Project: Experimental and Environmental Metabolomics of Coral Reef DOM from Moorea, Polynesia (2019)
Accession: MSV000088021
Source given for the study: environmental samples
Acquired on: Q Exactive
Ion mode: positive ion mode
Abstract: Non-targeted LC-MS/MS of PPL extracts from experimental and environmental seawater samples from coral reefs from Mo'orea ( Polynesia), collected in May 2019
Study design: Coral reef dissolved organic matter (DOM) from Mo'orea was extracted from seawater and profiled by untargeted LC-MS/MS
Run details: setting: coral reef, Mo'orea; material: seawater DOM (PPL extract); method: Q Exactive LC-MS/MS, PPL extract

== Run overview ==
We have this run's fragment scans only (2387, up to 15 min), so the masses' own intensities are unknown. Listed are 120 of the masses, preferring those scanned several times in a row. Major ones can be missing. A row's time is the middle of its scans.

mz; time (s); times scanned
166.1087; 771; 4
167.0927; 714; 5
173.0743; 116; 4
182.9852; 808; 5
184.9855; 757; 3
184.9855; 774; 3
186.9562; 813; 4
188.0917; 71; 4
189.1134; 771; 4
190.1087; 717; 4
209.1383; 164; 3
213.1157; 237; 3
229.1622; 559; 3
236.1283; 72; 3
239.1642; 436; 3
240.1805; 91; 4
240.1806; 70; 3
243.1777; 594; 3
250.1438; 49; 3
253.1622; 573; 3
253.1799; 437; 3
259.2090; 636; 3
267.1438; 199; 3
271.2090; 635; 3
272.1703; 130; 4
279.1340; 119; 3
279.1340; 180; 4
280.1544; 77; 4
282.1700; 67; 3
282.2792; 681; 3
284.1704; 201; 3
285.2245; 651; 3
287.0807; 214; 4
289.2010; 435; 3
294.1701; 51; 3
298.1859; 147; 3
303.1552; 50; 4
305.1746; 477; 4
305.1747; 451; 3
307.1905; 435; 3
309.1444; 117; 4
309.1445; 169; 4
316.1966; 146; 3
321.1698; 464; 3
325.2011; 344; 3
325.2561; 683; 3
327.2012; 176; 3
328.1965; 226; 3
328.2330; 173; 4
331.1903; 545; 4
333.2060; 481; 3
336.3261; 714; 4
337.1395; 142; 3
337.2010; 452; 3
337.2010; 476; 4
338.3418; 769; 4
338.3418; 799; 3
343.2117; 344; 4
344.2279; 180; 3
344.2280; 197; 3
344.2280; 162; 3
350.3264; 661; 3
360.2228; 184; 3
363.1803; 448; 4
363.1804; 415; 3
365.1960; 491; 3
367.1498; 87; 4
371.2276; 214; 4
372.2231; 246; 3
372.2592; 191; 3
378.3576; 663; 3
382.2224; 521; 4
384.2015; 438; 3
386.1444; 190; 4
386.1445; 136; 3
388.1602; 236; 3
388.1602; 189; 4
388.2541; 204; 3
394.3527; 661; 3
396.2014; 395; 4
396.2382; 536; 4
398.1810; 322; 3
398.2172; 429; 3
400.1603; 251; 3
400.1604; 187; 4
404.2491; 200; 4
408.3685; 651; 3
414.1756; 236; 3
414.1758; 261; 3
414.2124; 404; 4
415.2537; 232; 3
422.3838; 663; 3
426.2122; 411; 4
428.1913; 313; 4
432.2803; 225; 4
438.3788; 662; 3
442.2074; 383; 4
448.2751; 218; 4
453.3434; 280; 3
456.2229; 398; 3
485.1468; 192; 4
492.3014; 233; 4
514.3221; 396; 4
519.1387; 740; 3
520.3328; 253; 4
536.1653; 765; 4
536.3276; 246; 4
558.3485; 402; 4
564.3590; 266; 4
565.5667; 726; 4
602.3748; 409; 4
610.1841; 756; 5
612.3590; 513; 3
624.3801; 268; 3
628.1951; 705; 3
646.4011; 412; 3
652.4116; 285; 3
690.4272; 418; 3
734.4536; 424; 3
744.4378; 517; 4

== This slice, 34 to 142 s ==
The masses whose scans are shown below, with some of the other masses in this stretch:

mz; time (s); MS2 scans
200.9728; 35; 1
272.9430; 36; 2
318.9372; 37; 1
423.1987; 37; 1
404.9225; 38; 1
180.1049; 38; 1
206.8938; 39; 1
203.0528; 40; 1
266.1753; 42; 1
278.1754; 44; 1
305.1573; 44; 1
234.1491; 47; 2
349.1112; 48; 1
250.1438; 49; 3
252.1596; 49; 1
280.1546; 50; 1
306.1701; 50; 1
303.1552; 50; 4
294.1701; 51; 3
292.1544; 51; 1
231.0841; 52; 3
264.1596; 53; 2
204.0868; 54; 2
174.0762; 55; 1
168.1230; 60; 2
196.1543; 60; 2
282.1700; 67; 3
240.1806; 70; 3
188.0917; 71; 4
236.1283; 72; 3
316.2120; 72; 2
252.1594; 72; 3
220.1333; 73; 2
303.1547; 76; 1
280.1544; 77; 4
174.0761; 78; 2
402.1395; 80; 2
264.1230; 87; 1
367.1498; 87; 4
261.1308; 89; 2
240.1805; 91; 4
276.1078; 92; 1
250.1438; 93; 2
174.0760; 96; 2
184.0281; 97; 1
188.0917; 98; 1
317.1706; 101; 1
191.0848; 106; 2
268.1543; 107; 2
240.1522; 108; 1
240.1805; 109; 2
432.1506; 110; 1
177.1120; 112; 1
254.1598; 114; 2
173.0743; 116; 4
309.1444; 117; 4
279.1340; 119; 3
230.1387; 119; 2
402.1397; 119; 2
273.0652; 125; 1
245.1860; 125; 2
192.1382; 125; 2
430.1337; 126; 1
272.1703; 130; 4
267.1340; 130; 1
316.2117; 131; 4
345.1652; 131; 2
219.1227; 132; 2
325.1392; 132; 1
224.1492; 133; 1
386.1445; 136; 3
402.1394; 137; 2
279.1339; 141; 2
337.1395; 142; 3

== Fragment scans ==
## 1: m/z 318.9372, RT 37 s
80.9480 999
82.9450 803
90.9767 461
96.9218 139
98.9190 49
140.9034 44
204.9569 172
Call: Reads as inorganic or metal-containing ion. Confidence 0.80.

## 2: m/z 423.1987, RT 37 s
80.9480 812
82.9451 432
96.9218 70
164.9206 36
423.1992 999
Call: Tentative composition C20H32NaO8+. Some main peaks are unassigned, so the spectrum may be mixed.

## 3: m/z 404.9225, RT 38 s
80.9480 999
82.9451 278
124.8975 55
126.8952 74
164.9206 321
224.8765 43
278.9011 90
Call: Reads as inorganic or metal-containing ion. Confidence 0.80.

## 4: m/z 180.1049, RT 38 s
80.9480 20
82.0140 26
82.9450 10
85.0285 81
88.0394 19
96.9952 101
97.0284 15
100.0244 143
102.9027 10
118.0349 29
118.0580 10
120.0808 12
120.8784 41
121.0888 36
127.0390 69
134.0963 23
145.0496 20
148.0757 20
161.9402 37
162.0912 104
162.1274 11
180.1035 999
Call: No confident match or formula.

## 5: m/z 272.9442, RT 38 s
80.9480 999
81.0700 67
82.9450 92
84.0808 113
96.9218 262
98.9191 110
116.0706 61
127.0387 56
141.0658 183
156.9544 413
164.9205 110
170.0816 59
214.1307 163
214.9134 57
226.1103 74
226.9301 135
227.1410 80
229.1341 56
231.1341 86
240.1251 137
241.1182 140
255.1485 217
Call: Reads as inorganic or metal-containing ion. This scan alone may not settle the call. Confidence 0.78.

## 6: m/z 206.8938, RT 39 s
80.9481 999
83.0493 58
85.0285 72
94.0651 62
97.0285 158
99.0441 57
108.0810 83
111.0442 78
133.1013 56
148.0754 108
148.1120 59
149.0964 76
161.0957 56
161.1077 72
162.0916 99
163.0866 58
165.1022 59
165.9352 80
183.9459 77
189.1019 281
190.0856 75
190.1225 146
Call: Reads as salt cluster ion (CHO2Cl2Na4+). Confidence 0.95.

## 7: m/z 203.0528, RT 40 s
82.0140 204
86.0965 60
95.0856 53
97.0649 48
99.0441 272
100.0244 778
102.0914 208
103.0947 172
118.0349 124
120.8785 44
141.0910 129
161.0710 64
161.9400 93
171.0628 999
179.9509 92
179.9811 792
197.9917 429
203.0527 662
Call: Tentative composition C6H12NaO6+. This scan alone may not settle the call.

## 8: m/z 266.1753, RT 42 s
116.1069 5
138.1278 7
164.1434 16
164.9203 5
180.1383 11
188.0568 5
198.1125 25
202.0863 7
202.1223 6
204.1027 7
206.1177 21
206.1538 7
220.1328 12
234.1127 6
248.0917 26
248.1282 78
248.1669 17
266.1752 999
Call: Ion formula C15H24NO3+; adduct and structure open. This scan alone may not settle the call.

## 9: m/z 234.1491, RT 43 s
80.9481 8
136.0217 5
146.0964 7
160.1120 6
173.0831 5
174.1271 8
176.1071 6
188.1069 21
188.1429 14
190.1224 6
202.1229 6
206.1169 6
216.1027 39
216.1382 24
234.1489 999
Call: Ion formula C14H20NO2+; adduct and structure open. Confidence 0.93.
Fragment ions: 234.1489 C14H20NO2+ (precursor); 216.1382 C14H18NO+ (H2O lost); 206.1169 C12H16NO2+ (C2H4 lost); 202.1229 C13H16NO+ (CH4O lost); 190.1224 C12H16NO+ (C2H4O lost); 188.1429 C13H18N+ (CH2O2 lost); 188.1069 C12H14NO+ (C2H6O lost); 176.1071 C11H14NO+ (C3H6O lost); 174.1271 C12H16N+ (C2H4O2 lost); 173.0831 C11H11NO+•; 160.1120 C11H14N+ (C3H6O2 lost); 146.0964 C10H12N+ (C4H8O2 lost)

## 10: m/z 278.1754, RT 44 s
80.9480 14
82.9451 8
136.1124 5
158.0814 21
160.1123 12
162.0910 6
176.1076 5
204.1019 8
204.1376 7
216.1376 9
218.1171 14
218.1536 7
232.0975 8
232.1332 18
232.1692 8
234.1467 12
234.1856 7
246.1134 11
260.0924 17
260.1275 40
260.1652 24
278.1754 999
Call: Tentative composition C16H24NO3+. Confidence 0.85.
Fragment ions: 278.1754 C16H24NO3+ (precursor); 260.1652 C16H22NO2+ (H2O lost); 234.1856 C15H24NO+ (CO2 lost); 232.1692 C15H22NO+ (CH2O2 lost); 232.1332 C14H18NO2+ (C2H6O lost); 218.1536 C14H20NO+ (C2H4O2 lost); 218.1171 C13H16NO2+ (C3H8O lost); 216.1376 C14H18NO+ (C2H6O2 lost); 204.1376 C13H18NO+ (C3H6O2 lost); 204.1019 C12H14NO2+ (C4H10O lost); 176.1076 C11H14NO+; 162.0910 C10H12NO+; 160.1123 C11H14N+; 158.0814 C7H12NO3+; 136.1124 C9H14N+

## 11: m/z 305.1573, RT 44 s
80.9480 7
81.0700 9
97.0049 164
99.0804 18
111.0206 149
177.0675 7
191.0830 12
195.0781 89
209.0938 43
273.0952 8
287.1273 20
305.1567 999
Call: Hexaethylene glycol, OCCOCCOCCOCCOCCOCCO; C12H26O7, [M+Na]+. No standard was run. Confidence 0.91. Likely class: Organooxygen compounds. This scan alone may not settle the call.
Candidates for C12H26O7 [M+Na]+, with the chance of each: 0.91 Hexaethylene glycol, OCCOCCOCCOCCOCCOCCO; 0.09 other
Fragment ions: 305.1567 C12H26NaO7+ (precursor); 99.0804 C6H11O+; 81.0700 C6H9+

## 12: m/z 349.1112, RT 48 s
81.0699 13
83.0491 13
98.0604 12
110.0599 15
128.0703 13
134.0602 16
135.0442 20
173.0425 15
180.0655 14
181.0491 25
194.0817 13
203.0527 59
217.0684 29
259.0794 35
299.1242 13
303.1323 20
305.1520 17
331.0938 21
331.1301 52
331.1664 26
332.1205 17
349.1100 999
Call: Tentative composition C12H22NaO10+. This scan alone may not settle the call.

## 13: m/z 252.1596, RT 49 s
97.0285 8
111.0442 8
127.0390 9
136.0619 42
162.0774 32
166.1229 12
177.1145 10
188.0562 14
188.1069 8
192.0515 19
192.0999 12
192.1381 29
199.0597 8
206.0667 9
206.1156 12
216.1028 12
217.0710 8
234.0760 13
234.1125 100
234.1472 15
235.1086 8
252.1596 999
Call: Tentative composition C14H22NO3+. This scan alone may not settle the call.

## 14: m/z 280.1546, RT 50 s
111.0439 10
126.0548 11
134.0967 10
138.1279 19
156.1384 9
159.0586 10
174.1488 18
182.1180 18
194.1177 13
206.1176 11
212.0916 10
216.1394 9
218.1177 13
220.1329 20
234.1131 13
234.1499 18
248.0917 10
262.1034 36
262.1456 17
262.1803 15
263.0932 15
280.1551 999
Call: Tentative composition C15H22NO4+. Confidence 0.63.
Fragment ions: 280.1551 C15H22NO4+ (precursor); 234.1499 C14H20NO2+ (CH2O2 lost); 234.1131 C13H16NO3+ (C2H6O lost); 220.1329 C13H18NO2+ (C2H4O2 lost); 218.1177 C13H16NO2+ (C2H6O2 lost); 216.1394 C14H18NO+ (CH2O2 + H2O lost); 212.0916 C10H14NO4+ (C5H8 lost); 206.1176 C12H16NO2+ (C3H6O2 lost); 194.1177 C11H16NO2+ (C4H6O2 lost); 182.1180 C10H16NO2+ (C5H6O2 lost); 156.1384 C9H18NO+; 138.1279 C9H16N+; 134.0967 C9H12N+; 126.0548 C6H8NO2+; 111.0439 C6H7O2+

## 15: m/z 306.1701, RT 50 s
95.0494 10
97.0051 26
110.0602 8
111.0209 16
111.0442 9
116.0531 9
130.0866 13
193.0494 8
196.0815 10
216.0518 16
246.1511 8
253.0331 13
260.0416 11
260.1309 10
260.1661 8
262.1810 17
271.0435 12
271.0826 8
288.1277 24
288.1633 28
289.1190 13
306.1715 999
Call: Tentative composition C17H24NO4+.

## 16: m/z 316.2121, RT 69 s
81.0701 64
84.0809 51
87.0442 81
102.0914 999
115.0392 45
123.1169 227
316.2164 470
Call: Ion C16H30NO5+, likely [M+H]+ of C16H29NO5; structure open. Confidence 0.87.
Fragment ions: 123.1169 C9H15+; 115.0392 C5H7O3+; 102.0914 C5H12NO+; 87.0442 C4H7O2+; 84.0809 C5H10N+; 81.0701 C6H9+

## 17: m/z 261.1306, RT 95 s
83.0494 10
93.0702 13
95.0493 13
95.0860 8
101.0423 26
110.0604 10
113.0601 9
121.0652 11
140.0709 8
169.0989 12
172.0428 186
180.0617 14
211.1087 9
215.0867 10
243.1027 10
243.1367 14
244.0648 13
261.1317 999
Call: Ion formula C10H22NaO6+; adduct and structure open. This ion alone may not settle the call.

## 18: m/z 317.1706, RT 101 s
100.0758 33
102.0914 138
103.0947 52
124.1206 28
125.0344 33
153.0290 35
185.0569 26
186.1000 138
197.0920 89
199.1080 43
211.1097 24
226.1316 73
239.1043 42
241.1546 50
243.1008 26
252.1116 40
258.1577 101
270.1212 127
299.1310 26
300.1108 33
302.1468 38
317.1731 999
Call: Ranked ion formulas (unconfirmed): C14H25N2O6+, score 0.22. Fragments with one fitting formula: 125.0344 C5H5N2O2+, 102.0914 C5H12NO+, 100.0758 C5H10NO+.

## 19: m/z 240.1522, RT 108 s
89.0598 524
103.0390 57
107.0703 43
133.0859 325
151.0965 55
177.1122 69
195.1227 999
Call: Likely pentaethylene glycol, OCCOCCOCCOCCOCCO (C10H22O6, [M+H]+). Confidence 0.83. Likely class: Organooxygen compounds. What was isolated is the M+1 isotope of that ion.

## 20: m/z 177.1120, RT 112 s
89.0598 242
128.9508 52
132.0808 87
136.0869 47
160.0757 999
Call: Ion C8H17O4+, likely [M+H]+ of C8H16O4; structure open. Some main peaks are unassigned, so the spectrum may be mixed.

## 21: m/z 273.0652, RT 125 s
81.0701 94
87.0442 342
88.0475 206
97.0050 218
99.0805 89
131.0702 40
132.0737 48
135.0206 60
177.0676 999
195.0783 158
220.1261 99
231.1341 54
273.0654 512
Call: Ranked ion formulas (unconfirmed): C8H19O6P2+, score 0.57. If right, neutral C8H18O6P2, [M+H]+. Assuming C8H19O6P2+: peaks explained: 177.0676 C7H14O3P+, 135.0206 C4H8O3P+, 131.0702 C6H11O3+, 99.0805 C6H11O+, 97.0050 CH6O3P+, 87.0442 C4H7O2+, 81.0701 C6H9+.

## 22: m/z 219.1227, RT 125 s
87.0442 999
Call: Tentative composition C10H19O5+. Confidence 0.62.
Fragment ions: 87.0442 C4H7O2+

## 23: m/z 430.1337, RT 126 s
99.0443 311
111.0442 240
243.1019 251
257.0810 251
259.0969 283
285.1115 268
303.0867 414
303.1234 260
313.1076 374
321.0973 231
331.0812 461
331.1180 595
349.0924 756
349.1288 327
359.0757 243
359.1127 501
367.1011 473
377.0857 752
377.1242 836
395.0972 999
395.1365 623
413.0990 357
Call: Ion C18H24NO11+, likely [M+NH4]+ of C18H20O11; structure open. Confidence 0.94.
Fragment ions: 395.0972 C18H19O10+ (H2O + NH3 lost); 359.0757 C18H15O8+; 349.0924 C17H17O8+; 331.0812 C17H15O7+; 321.0973 C16H17O7+; 303.1234 C17H19O5+; 303.0867 C16H15O6+; 285.1115 C17H17O4+; 259.0969 C15H15O4+; 257.0810 C15H13O4+; 243.1019 C15H15O3+; 111.0442 C6H7O2+; 99.0443 C5H7O2+

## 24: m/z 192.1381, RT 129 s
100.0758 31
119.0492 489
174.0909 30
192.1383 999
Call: Ion formula C12H18NO+; adduct and structure open. Confidence 1.00. Likely class: Benzene and substituted derivatives.
Fragment ions: 192.1383 C12H18NO+ (precursor); 119.0492 C8H7O+ (C4H11N lost); 100.0758 C5H10NO+ (C7H8 lost)

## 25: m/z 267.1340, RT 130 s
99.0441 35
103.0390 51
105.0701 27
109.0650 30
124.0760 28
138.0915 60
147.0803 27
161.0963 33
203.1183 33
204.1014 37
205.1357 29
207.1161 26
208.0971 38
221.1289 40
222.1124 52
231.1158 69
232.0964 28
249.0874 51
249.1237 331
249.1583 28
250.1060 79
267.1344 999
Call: Ion formula C13H19N2O4+; adduct and structure open. Confidence 0.95.
Fragment ions: 267.1344 C13H19N2O4+ (precursor); 249.1237 C13H17N2O3+ (H2O lost); 232.0964 C13H14NO3+ (H2O + NH3 lost); 222.1124 C12H16NO3+ (CH3NO lost); 221.1289 C12H17N2O2+ (CH2O2 lost); 208.0971 C11H14NO3+ (C2H5NO lost); 204.1014 C12H14NO2+ (CH5NO2 lost); 203.1183 C12H15N2O+ (CH2O2 + H2O lost); 161.0963 C11H13O+; 147.0803 C10H11O+; 138.0915 C8H12NO+; 124.0760 C7H10NO+; 109.0650 C7H9O+; 105.0701 C8H9+; 103.0390 C4H7O3+; 99.0441 C5H7O2+

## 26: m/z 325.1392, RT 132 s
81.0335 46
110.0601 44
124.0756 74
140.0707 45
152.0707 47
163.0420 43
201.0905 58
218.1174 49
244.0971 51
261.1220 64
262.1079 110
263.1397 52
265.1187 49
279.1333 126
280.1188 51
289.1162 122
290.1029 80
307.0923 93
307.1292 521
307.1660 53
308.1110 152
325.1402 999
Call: Ion formula C15H21N2O6+; adduct and structure open. Confidence 0.99.
Fragment ions: 325.1402 C15H21N2O6+ (precursor); 307.1292 C15H19N2O5+ (H2O lost); 290.1029 C15H16NO5+ (H2O + NH3 lost); 280.1188 C14H18NO5+ (CH3NO lost); 279.1333 C14H19N2O4+ (CH2O2 lost); 265.1187 C13H17N2O4+ (C2H4O2 lost); 263.1397 C14H19N2O3+ (CH2O3 lost); 262.1079 C14H16NO4+ (CH5NO2 lost); 244.0971 C14H14NO3+; 218.1174 C13H16NO2+; 201.0905 C13H13O2+; 152.0707 C8H10NO2+; 140.0707 C7H10NO2+; 124.0756 C7H10NO+; 110.0601 C6H8NO+; 81.0335 C5H5O+

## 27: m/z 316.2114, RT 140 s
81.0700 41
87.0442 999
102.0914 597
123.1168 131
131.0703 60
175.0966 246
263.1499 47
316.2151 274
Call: Ion C16H30NO5+, likely [M+H]+ of C16H29NO5; structure open. Confidence 0.82.
Candidates for C16H29NO5 [M+H]+, with the chance of each: 0.20 COC(=O)CCC(=O)OCCN1C(C)(C)CC(O)CC1(C)C; 0.10 CC1(C)CC(OC(=O)CCCC(=O)O)CC(C)(C)N1CCO (in silico); 0.70 other
Fragment ions: 316.2151 C16H30NO5+ (precursor); 175.0966 C8H15O4+; 131.0703 C6H11O3+; 123.1168 C9H15+; 102.0914 C5H12NO+; 87.0442 C4H7O2+; 81.0700 C6H9+

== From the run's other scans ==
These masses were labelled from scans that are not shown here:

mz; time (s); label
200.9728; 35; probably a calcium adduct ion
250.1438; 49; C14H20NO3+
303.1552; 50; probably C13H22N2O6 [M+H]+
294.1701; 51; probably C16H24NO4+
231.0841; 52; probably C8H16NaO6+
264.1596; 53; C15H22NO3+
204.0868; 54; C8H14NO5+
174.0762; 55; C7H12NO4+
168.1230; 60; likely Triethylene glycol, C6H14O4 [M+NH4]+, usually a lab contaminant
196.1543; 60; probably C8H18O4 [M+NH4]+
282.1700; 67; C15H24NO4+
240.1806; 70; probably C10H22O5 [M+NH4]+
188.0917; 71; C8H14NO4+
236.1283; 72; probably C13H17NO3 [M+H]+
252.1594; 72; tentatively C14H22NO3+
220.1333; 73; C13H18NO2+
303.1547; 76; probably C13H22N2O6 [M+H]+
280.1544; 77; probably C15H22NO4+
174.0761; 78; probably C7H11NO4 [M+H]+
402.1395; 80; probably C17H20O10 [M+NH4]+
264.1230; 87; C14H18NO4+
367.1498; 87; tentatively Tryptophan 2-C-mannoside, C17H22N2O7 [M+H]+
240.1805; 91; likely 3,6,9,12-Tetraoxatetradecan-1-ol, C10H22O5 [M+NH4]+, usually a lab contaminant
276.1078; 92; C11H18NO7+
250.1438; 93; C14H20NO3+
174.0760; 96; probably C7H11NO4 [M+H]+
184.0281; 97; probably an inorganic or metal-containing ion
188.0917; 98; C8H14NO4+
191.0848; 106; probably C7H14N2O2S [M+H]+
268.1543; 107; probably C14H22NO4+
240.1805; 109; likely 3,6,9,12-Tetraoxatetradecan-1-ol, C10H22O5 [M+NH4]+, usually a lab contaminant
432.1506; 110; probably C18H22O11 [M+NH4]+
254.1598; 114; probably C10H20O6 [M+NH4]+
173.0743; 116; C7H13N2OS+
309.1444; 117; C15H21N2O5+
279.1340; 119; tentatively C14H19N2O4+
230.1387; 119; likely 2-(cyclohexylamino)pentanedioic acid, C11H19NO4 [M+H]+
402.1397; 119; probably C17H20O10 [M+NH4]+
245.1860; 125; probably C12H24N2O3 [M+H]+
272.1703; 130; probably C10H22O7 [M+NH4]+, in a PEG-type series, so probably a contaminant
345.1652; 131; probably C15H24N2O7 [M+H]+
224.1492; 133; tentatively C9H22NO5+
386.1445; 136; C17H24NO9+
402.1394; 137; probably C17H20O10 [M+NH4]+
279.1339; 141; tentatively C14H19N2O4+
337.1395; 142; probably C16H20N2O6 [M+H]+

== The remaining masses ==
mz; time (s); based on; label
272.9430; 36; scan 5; probably an inorganic or metal-containing ion
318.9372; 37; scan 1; probably an inorganic or metal-containing ion
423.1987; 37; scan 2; tentatively C20H32NaO8+ (the spectrum may be mixed)
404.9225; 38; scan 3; probably an inorganic or metal-containing ion
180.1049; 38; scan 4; unassigned
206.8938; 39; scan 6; probably a salt cluster ion
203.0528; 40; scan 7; tentatively C6H12NaO6+
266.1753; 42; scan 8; probably C15H24NO3+
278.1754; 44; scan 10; tentatively C16H24NO3+
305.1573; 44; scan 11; likely Hexaethylene glycol, C12H26O7 [M+Na]+, usually a lab contaminant
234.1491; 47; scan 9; C14H20NO2+
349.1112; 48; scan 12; tentatively C12H22NaO10+
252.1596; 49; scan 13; tentatively C14H22NO3+
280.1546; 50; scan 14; tentatively C15H22NO4+
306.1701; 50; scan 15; tentatively C17H24NO4+
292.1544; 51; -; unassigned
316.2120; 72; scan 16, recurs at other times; probably C16H29NO5 [M+H]+ (perhaps background, or a peak's tail)
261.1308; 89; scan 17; probably C10H22NaO6+
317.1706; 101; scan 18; unassigned
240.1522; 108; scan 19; perhaps an isotope peak of C10H23O6+
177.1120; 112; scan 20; probably C8H16O4 [M+H]+ (the spectrum may be mixed)
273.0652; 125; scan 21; unassigned
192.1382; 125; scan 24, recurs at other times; C12H18NO+ (perhaps background, or a peak's tail)
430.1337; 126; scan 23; probably C18H20O11 [M+NH4]+
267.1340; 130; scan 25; C13H19N2O4+
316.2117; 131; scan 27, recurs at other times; probably C16H29NO5 [M+H]+ (perhaps background, or a peak's tail)
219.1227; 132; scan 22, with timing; probably [M+H-2H2O]+ of the molecule that gives 272.1703 (C10H22O7), in a PEG-type series, so probably a contaminant
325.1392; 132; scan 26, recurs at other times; C15H21N2O6+ (perhaps background, or a peak's tail)

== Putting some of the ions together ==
- At 130 s, 2 masses probably come from one molecule, C10H22O7, in a PEG-type series, so probably a contaminant: 272.1703 [M+NH4]+ and 219.1227 [M+H-2H2O]+.